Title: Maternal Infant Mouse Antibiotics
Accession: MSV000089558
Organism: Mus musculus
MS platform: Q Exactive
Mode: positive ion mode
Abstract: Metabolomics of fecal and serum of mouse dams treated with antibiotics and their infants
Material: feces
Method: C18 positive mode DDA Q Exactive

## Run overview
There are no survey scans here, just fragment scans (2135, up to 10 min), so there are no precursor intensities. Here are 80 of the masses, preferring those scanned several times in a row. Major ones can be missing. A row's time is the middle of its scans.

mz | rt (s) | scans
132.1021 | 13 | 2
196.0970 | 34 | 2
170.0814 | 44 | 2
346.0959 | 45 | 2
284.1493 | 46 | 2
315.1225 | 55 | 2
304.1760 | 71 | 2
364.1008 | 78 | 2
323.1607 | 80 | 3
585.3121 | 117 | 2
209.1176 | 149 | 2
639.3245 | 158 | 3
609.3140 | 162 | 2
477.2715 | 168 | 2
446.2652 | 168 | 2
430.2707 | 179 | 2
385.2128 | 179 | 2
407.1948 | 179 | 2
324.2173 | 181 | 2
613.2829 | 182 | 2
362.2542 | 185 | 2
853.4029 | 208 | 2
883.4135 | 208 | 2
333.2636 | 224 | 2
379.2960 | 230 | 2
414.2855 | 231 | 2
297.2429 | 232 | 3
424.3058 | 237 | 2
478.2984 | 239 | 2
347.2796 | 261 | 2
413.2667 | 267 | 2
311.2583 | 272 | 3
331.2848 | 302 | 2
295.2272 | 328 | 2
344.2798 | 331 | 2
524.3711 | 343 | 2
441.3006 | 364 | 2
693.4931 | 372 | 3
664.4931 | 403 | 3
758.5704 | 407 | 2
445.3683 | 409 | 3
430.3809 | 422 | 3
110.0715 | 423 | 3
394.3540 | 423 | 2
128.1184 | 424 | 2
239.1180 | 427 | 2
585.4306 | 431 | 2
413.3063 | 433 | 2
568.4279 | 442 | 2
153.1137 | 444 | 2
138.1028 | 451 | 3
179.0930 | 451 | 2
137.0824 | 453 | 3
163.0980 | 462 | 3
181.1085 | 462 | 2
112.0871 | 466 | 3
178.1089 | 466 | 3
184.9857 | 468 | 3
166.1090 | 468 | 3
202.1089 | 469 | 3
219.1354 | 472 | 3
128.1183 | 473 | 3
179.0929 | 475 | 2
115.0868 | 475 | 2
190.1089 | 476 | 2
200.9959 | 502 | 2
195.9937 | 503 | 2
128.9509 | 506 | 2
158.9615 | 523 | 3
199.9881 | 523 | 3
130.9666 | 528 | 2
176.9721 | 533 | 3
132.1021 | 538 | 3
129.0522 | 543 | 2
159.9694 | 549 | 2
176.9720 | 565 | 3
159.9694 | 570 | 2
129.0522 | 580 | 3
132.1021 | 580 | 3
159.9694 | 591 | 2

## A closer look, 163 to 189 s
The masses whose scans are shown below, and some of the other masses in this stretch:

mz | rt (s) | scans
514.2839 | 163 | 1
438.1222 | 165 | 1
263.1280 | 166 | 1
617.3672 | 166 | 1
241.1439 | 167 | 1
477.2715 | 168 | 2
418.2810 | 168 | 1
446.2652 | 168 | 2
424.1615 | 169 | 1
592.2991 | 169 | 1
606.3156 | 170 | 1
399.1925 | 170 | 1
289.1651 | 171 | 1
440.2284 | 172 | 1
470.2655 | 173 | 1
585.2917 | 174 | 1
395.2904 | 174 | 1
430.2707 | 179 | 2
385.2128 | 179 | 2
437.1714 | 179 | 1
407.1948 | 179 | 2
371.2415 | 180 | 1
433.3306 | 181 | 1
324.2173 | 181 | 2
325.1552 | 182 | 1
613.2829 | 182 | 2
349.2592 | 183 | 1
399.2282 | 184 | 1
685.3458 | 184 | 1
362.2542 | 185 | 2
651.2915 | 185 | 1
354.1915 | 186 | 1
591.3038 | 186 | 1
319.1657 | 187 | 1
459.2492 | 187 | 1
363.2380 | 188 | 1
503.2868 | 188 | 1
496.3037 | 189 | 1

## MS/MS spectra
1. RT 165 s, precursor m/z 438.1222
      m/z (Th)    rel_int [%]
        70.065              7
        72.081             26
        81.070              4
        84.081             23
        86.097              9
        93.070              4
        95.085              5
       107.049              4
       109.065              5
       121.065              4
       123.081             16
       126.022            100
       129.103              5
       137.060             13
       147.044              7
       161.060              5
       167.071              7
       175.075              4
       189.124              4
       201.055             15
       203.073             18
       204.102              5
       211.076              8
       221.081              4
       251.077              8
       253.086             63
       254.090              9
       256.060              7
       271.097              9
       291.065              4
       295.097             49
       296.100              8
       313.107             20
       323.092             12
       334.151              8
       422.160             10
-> Tentative composition C20H24NO8S+. Confidence 0.53.
Peaks:
70.065 C4H8N+
72.081 C4H10N+
81.070 C6H9+
84.081 C5H10N+
86.097 C5H12N+
95.085 C7H11+
109.065 C7H9O+
123.081 C8H11O+
126.022 C2H8NO3S+
137.060 C8H9O2+
147.044 C9H7O2+
161.060 C10H9O2+
167.071 C9H11O3+
201.055 C12H9O3+
204.102 C12H14NO2+
211.076 C14H11O2+
221.081 C12H13O4+
251.077 C9H15O8+
253.086 C16H13O3+
256.060 C14H10NO4+
271.097 C16H15O4+
291.065 C18H11O4+
295.097 C18H15O4+
313.107 C18H17O5+
323.092 C19H15O5+

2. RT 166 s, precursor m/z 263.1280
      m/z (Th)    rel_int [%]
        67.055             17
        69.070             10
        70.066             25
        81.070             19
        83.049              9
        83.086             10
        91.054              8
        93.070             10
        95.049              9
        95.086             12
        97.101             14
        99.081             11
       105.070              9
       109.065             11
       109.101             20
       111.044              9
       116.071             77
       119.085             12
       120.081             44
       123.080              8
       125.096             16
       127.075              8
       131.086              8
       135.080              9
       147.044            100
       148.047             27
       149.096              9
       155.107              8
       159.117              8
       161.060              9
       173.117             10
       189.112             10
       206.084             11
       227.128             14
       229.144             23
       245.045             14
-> Small ions: 159.117 C12H15+, 155.107 C9H15O2+, 149.096 C10H13O+, 135.080 C9H11O+, 131.086 C10H11+, 127.075 C7H11O2+, 125.096 C8H13O+, 123.080 C8H11O+, 120.081 C8H10N+, 119.085 C9H11+, 116.071 C5H10NO2+, 111.044 C6H7O2+, 109.101 C8H13+, 109.065 C7H9O+, 105.070 C8H9+, 99.081 C6H11O+, 97.101 C7H13+, 95.086 C7H11+, 95.049 C6H7O+, 93.070 C7H9+, 91.054 C7H7+, 83.086 C6H11+, 83.049 C5H7O+, 81.070 C6H9+, 70.066 C4H8N+, 69.070 C5H9+, 67.055 C5H7+. Often a marker: 120.081 (phenylalanine immonium), 70.066 (proline immonium); isomers are possible.

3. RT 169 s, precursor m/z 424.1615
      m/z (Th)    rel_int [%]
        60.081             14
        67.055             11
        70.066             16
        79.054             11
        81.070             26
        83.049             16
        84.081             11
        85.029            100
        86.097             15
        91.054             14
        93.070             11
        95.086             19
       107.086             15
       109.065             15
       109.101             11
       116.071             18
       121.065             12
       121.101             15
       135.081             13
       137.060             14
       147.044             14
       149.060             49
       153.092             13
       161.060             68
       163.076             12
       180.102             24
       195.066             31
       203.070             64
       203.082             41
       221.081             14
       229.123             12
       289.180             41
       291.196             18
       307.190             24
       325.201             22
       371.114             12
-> Composition C20H26NO9+; not identified further. This scan alone may not settle the call. Confidence 0.92.
Peaks:
67.055 C5H7+
79.054 C6H7+
81.070 C6H9+
83.049 C5H7O+
85.029 C4H5O2+
91.054 C7H7+
93.070 C7H9+
95.086 C7H11+
107.086 C8H11+
109.065 C7H9O+
109.101 C8H13+
121.065 C8H9O+
135.081 C9H11O+
137.060 C8H9O2+
147.044 C9H7O2+
149.060 C9H9O2+
153.092 C9H13O2+
161.060 C10H9O2+
163.076 C10H11O2+
180.102 C10H14NO2+
195.066 C10H11O4+
203.070 C12H11O3+
221.081 C12H13O4+
229.123 C15H17O2+
289.180 C18H25O3+
371.114 C20H19O7+

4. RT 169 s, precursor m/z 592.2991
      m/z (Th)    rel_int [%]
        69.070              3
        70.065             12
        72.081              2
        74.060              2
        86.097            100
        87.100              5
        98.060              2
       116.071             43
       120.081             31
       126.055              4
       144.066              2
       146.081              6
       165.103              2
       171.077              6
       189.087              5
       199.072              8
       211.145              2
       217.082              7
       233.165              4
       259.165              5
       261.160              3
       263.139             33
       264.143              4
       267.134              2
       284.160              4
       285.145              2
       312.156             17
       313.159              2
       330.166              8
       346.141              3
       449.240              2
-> Likely formula C28H41N5O9 ([M+H]+, ion C28H42N5O9+). Confidence 0.99.
Chance of each structure for C28H41N5O9 [M+H]+:
CCC(C)C(NC(=O)C(NC(=O)C(N)CC(=O)O)C(C)O)C(=O)NC(Cc1ccccc1)C(=O)N1CCCC1C(=O)O (in silico): 15%
something else: 85%
Peaks:
70.065 C4H8N+
86.097 C5H12N+
116.071 C5H10NO2+
120.081 C8H10N+
146.081 C6H12NO3+
171.077 C7H11N2O3+
189.087 C7H13N2O4+
199.072 C8H11N2O4+
217.082 C8H13N2O5+
233.165 C14H21N2O+
259.165 C12H23N2O4+
263.139 C14H19N2O3+
312.156 C14H22N3O5+
330.166 C14H24N3O6+

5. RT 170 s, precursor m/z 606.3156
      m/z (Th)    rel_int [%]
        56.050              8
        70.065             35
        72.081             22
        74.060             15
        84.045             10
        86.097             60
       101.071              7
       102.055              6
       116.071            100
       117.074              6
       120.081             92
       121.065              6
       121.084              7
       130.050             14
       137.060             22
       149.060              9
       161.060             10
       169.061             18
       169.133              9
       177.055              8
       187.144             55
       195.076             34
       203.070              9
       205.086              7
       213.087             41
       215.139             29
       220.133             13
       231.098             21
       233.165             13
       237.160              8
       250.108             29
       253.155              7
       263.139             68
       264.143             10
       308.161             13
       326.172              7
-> Likely formula C29H43N5O9 ([M+H]+, ion C29H44N5O9+). Confidence 0.96.
Chance of each structure for C29H43N5O9 [M+H]+:
CC(C)CC(NC(=O)C(NC(=O)CCC(N)C(=O)O)C(C)O)C(=O)NC(Cc1ccccc1)C(=O)N1CCCC1C(=O)O (in silico): 11%
CC(C)CC(NC(=O)C(NC(=O)C(N)CCC(=O)O)C(C)O)C(=O)NC(Cc1ccccc1)C(=O)N1CCCC1C(=O)O (in silico): 6%
something else: 83%
Peaks:
56.050 C3H6N+
70.065 C4H8N+
72.081 C4H10N+
74.060 C3H8NO+
84.045 C4H6NO+
86.097 C5H12N+
101.071 C4H9N2O+
102.055 C4H8NO2+
116.071 C5H10NO2+
120.081 C8H10N+
121.065 C8H9O+
130.050 C5H8NO3+
137.060 C8H9O2+
149.060 C9H9O2+
161.060 C10H9O2+
169.061 C7H9N2O3+
169.133 C9H17N2O+
177.055 C10H9O3+
187.144 C9H19N2O2+
195.076 C9H11N2O3+
203.070 C12H11O3+
205.086 C12H13O3+
213.087 C9H13N2O4+
215.139 C10H19N2O3+
220.133 C13H18NO2+
231.098 C9H15N2O5+
233.165 C14H21N2O+
237.160 C13H21N2O2+
250.108 C13H16NO4+
253.155 C13H21N2O3+
263.139 C14H19N2O3+
308.161 C15H22N3O4+
326.172 C15H24N3O5+

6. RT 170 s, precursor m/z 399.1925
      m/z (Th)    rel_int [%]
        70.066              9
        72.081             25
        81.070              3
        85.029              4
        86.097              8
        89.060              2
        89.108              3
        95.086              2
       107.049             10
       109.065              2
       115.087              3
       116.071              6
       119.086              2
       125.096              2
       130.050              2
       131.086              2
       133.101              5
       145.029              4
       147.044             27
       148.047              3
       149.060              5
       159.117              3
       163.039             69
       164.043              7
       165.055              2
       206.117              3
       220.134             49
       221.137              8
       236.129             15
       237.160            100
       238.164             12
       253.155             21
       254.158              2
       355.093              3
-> Likely formula C22H26N2O5 ([M+H]+, ion C22H27N2O5+). Confidence 0.93.
Chance of each structure for C22H26N2O5 [M+H]+:
O=C(C=Cc1ccc(O)c(O)c1)NCCCCNC(=O)CCc1ccc(O)cc1 (in silico): 22%
something else: 78%
Peaks:
70.066 C4H8N+
72.081 C4H10N+
86.097 C5H12N+
107.049 C7H7O+
116.071 C5H10NO2+
133.101 C10H13+
145.029 C9H5O2+
147.044 C9H7O2+
149.060 C9H9O2+
163.039 C9H7O3+
220.134 C13H18NO2+
236.129 C13H18NO3+
237.160 C13H21N2O2+
253.155 C13H21N2O3+

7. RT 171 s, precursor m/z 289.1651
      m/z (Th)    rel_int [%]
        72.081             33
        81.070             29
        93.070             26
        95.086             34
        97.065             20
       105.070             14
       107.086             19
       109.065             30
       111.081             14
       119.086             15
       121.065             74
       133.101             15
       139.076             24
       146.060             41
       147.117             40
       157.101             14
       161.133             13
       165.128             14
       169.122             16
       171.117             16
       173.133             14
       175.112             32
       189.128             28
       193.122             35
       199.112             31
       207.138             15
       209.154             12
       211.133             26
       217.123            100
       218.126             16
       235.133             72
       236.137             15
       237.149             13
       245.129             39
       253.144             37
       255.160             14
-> Likely formula C14H24O6 ([M+H]+, ion C14H25O6+). Confidence 0.97.
Chance of each structure for C14H24O6 [M+H]+:
3,10-dihydroxy-4,9-dimethyldodec-6-enedioic acid, CC(CC=CCC(C)C(O)CC(=O)O)C(O)CC(=O)O: 30%
something else: 70%
Peaks:
81.070 C6H9+
93.070 C7H9+
95.086 C7H11+
97.065 C6H9O+
105.070 C8H9+
107.086 C8H11+
109.065 C7H9O+
111.081 C7H11O+
119.086 C9H11+
121.065 C8H9O+
133.101 C10H13+
139.076 C8H11O2+
147.117 C11H15+
157.101 C12H13+
161.133 C12H17+
165.128 C11H17O+
169.122 C10H17O2+
171.117 C13H15+
173.133 C13H17+
175.112 C12H15O+
189.128 C13H17O+
193.122 C12H17O2+
199.112 C14H15O+
207.138 C13H19O2+
209.154 C13H21O2+
211.133 C12H19O3+
217.123 C14H17O2+
235.133 C14H19O3+
253.144 C14H21O4+

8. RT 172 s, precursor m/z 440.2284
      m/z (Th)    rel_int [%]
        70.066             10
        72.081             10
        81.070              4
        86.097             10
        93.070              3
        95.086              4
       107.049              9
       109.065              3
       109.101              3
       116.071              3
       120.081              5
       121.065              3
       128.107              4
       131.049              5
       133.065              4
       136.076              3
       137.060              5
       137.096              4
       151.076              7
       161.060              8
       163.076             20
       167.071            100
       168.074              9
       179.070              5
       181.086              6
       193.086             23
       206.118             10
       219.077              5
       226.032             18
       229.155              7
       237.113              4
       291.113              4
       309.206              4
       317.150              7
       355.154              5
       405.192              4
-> Likely formula C22H30O8 ([M+NH4]+, ion C22H34NO8+). Confidence 0.92.
Chance of each structure for C22H30O8 [M+NH4]+:
5,5'-Dimethoxysecoisolariciresinol, COc1cc(CC(CO)C(CO)Cc2cc(OC)c(O)c(OC)c2)cc(OC)c1O: 53%
something else: 47%
Peaks:
95.086 C7H11+
107.049 C7H7O+
131.049 C9H7O+
137.060 C8H9O2+
151.076 C9H11O2+
161.060 C10H9O2+
163.076 C10H11O2+
167.071 C9H11O3+
179.070 C10H11O3+
181.086 C10H13O3+
193.086 C11H13O3+
206.118 C12H16NO2+
355.154 C21H23O5+
405.192 C22H29O7+

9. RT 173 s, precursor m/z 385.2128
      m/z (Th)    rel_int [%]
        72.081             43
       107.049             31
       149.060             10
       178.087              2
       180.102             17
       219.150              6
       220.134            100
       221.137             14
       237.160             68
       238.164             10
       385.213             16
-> Composition C22H29N2O4+; not identified further. Confidence 0.98.
Peaks:
72.081 C4H10N+
107.049 C7H7O+
149.060 C9H9O2+
180.102 C10H14NO2+
219.150 C13H19N2O+
220.134 C13H18NO2+
237.160 C13H21N2O2+
385.213 C22H29N2O4+ (precursor)

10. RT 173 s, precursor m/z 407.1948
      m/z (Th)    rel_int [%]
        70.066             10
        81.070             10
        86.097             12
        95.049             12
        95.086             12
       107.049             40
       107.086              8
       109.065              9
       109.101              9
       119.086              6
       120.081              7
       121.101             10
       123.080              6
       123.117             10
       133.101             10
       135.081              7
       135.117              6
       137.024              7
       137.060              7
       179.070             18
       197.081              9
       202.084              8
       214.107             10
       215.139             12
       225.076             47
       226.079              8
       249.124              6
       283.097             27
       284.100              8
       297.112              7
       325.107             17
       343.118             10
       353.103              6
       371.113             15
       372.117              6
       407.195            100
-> Likely formula C22H28N2O4 ([M+Na]+, ion C22H28N2NaO4+). Another ion of the same compound would help confirm this. Confidence 0.91.
Peaks:
70.066 C4H8N+
81.070 C6H9+
86.097 C5H12N+
95.049 C6H7O+
95.086 C7H11+
107.049 C7H7O+
107.086 C8H11+
109.065 C7H9O+
109.101 C8H13+
119.086 C9H11+
120.081 C8H10N+
123.080 C8H11O+
123.117 C9H15+
133.101 C10H13+
135.081 C9H11O+
135.117 C10H15+
137.024 C7H5O3+
137.060 C8H9O2+
179.070 C10H11O3+
197.081 C10H13O4+
202.084 C10H13NNaO2+
214.107 C10H16NO4+
215.139 C10H19N2O3+
225.076 C12H12NNaO2+•
249.124 C13H17N2O3+
283.097 C17H15O4+
297.112 C18H17O4+
407.195 C22H28N2NaO4+ (precursor)

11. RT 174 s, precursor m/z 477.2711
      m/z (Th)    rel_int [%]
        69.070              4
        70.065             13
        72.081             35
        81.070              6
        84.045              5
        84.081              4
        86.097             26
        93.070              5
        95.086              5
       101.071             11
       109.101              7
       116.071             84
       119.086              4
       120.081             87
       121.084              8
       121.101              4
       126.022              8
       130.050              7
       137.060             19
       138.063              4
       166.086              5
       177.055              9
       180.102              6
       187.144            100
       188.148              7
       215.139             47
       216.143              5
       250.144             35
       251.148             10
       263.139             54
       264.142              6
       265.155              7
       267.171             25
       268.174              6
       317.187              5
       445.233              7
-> Likely formula C24H36N4O6 ([M+H]+, ion C24H37N4O6+). Confidence 0.97. Likely class: Polypeptides.
Chance of each structure for C24H36N4O6 [M+H]+:
CCC(C)C(NC(=O)C(N)C(C)O)C(=O)NC(Cc1ccccc1)C(=O)N1CCCC1C(=O)O (in silico): 13%
CC(C)CC(NC(=O)C(N)C(C)O)C(=O)NC(Cc1ccccc1)C(=O)N1CCCC1C(=O)O (in silico): 3%
something else: 84%
Peaks:
69.070 C5H9+
70.065 C4H8N+
72.081 C4H10N+
81.070 C6H9+
84.045 C4H6NO+
84.081 C5H10N+
86.097 C5H12N+
93.070 C7H9+
95.086 C7H11+
101.071 C4H9N2O+
109.101 C8H13+
116.071 C5H10NO2+
119.086 C9H11+
120.081 C8H10N+
130.050 C5H8NO3+
137.060 C8H9O2+
166.086 C9H12NO2+
177.055 C10H9O3+
180.102 C10H14NO2+
187.144 C9H19N2O2+
215.139 C10H19N2O3+
250.144 C14H20NO3+
263.139 C14H19N2O3+
265.155 C14H21N2O3+
267.171 C14H23N2O3+
317.187 C18H25N2O3+

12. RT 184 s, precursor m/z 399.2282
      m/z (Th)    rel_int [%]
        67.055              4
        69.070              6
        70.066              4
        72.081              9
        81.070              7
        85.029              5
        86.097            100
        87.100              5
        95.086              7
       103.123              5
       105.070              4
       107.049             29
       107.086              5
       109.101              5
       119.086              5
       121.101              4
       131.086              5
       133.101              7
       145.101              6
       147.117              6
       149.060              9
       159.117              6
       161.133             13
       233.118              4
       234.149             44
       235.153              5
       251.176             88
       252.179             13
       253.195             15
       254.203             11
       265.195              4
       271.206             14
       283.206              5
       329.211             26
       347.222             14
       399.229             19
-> Likely formula C23H30N2O4 ([M+H]+, ion C23H31N2O4+). Confidence 0.92.
Peaks:
69.070 C5H9+
72.081 C4H10N+
81.070 C6H9+
85.029 C4H5O2+
86.097 C5H12N+
95.086 C7H11+
103.123 C5H15N2+
107.049 C7H7O+
107.086 C8H11+
109.101 C8H13+
119.086 C9H11+
131.086 C10H11+
133.101 C10H13+
145.101 C11H13+
147.117 C11H15+
149.060 C9H9O2+
159.117 C12H15+
161.133 C12H17+
234.149 C14H20NO2+
251.176 C14H23N2O2+
253.195 C19H25+
254.203 C19H26+•
271.206 C19H27O+
283.206 C20H27O+
329.211 C21H29O3+
399.229 C23H31N2O4+ (precursor)

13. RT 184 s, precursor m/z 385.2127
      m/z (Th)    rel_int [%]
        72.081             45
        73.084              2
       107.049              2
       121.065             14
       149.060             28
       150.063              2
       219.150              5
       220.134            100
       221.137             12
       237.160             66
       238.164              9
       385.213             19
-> Elutes with scan 10, and together they fit one molecule, C22H28N2O4, as [M+Na]+ there and [M+H]+ here. The ion is then C22H29N2O4+.
Peaks:
72.081 C4H10N+
121.065 C8H9O+
149.060 C9H9O2+
219.150 C13H19N2O+
220.134 C13H18NO2+
237.160 C13H21N2O2+
385.213 C22H29N2O4+ (precursor)

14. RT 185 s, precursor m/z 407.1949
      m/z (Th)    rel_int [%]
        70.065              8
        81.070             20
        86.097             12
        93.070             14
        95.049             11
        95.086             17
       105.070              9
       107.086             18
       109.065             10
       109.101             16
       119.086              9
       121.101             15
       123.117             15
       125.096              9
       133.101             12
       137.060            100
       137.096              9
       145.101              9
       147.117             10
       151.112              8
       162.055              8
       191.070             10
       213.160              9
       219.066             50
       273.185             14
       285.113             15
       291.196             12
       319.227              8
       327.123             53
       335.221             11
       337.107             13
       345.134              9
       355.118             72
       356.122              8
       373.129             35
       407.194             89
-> Likely formula C22H28N2O4 ([M+Na]+, ion C22H28N2NaO4+). Another ion of the same compound would help confirm this. Confidence 0.91.
Peaks:
70.065 C4H8N+
81.070 C6H9+
86.097 C5H12N+
93.070 C7H9+
95.049 C6H7O+
95.086 C7H11+
105.070 C8H9+
107.086 C8H11+
109.065 C7H9O+
109.101 C8H13+
119.086 C9H11+
123.117 C9H15+
125.096 C8H13O+
133.101 C10H13+
137.060 C8H9O2+
137.096 C9H13O+
145.101 C11H13+
147.117 C11H15+
151.112 C10H15O+
162.055 C9H8NO2+
191.070 C11H11O3+
213.160 C11H21N2O2+
219.066 C12H11O4+
273.185 C18H25O2+
285.113 C17H17O4+
291.196 C18H27O3+
407.194 C22H28N2NaO4+ (precursor)

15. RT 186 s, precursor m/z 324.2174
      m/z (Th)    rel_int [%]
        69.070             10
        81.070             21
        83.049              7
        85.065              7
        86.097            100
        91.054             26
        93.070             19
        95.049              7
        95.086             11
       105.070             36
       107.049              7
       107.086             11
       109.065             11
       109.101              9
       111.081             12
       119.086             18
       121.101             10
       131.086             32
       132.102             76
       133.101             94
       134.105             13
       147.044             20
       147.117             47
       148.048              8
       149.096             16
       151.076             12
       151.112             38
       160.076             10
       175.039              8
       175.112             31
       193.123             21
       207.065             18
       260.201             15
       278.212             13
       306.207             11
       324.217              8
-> JA-L-Ile, CCC=CCC1C(=O)CCC1CC(=O)NC(C(=O)O)C(C)CC or a close isomer (C18H29NO4, [M+H]+). Confidence 0.91. Likely class: Carboxylic acids and derivatives.
Peaks:
69.070 C5H9+
81.070 C6H9+
83.049 C5H7O+
85.065 C5H9O+
86.097 C5H12N+
91.054 C7H7+
93.070 C7H9+
95.049 C6H7O+
95.086 C7H11+
105.070 C8H9+
107.049 C7H7O+
107.086 C8H11+
109.065 C7H9O+
109.101 C8H13+
111.081 C7H11O+
119.086 C9H11+
131.086 C10H11+
132.102 C6H14NO2+
133.101 C10H13+
147.044 C9H7O2+
147.117 C11H15+
149.096 C10H13O+
151.076 C9H11O2+
151.112 C10H15O+
160.076 C10H10NO+
175.039 C10H7O3+
175.112 C12H15O+
193.123 C12H17O2+
260.201 C17H26NO+
278.212 C17H28NO2+
306.207 C18H28NO3+
324.217 C18H30NO4+ (precursor)

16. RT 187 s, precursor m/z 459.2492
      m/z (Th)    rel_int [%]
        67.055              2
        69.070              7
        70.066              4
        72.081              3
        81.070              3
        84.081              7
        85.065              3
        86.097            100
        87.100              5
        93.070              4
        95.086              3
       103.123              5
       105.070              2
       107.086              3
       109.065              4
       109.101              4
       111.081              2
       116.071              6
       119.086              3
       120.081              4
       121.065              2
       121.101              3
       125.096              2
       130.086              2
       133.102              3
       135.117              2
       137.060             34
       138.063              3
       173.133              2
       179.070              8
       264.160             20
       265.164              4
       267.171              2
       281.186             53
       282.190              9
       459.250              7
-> Likely formula C25H34N2O6 ([M+H]+, ion C25H35N2O6+). Confidence 0.97.
Chance of each structure for C25H34N2O6 [M+H]+:
COc1cc(CCC(=O)NCCCCCNC(=O)CCc2ccc(O)c(OC)c2)ccc1O (in silico): 16%
COc1ccc(CCC(=O)NCCCCCNC(=O)CCc2ccc(OC)c(O)c2)cc1O (in silico): 4%
something else: 80%
Peaks:
69.070 C5H9+
84.081 C5H10N+
86.097 C5H12N+
93.070 C7H9+
103.123 C5H15N2+
109.101 C8H13+
116.071 C5H10NO2+
137.060 C8H9O2+
179.070 C10H11O3+
264.160 C15H22NO3+
281.186 C15H25N2O3+
459.250 C25H35N2O6+ (precursor)

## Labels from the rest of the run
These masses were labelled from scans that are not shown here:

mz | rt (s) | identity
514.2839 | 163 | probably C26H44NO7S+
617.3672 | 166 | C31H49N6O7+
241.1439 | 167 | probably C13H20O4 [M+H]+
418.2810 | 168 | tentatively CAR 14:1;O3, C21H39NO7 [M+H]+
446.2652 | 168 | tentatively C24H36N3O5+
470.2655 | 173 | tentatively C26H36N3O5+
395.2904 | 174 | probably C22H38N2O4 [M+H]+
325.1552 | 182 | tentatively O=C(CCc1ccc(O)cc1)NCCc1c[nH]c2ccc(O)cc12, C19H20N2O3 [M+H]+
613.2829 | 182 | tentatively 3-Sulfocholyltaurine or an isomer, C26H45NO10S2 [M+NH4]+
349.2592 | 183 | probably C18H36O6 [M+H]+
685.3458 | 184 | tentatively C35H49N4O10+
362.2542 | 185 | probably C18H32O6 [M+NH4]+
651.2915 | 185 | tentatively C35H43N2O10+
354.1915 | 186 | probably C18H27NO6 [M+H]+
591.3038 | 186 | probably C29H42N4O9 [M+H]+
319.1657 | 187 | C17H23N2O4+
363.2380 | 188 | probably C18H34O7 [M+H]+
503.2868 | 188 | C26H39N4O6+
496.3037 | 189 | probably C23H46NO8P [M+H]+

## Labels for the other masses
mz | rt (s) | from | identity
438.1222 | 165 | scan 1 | tentatively C20H24NO8S+
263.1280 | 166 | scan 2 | unknown
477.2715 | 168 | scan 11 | probably C24H36N4O6 [M+H]+
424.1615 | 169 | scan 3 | probably C20H26NO9+
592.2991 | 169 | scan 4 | probably C28H41N5O9 [M+H]+
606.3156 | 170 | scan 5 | probably C29H43N5O9 [M+H]+
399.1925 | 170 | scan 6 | probably C22H26N2O5 [M+H]+
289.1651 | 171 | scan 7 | probably C14H24O6 [M+H]+
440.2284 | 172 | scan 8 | probably C22H30O8 [M+NH4]+
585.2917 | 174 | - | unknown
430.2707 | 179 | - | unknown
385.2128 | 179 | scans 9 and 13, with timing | probably [M+H]+ of the molecule that gives 407.1948 (C22H28N2O4)
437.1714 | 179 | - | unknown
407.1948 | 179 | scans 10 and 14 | probably C22H28N2O4 [M+Na]+
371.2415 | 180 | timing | probably [M+Na]+ of the molecule that gives 349.2592 (C18H36O6)
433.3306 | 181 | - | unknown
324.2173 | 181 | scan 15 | JA-L-Ile or an isomer, C18H29NO4 [M+H]+
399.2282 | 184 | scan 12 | probably C23H30N2O4 [M+H]+
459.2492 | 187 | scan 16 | probably C25H34N2O6 [M+H]+

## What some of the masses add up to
- At 179 s, 2 masses probably come from one molecule, C22H28N2O4: 407.1948 [M+Na]+ and 385.2128 [M+H]+.
- At 183 s, 2 masses probably come from one molecule, C18H36O6: 349.2592 [M+H]+ and 371.2415 [M+Na]+.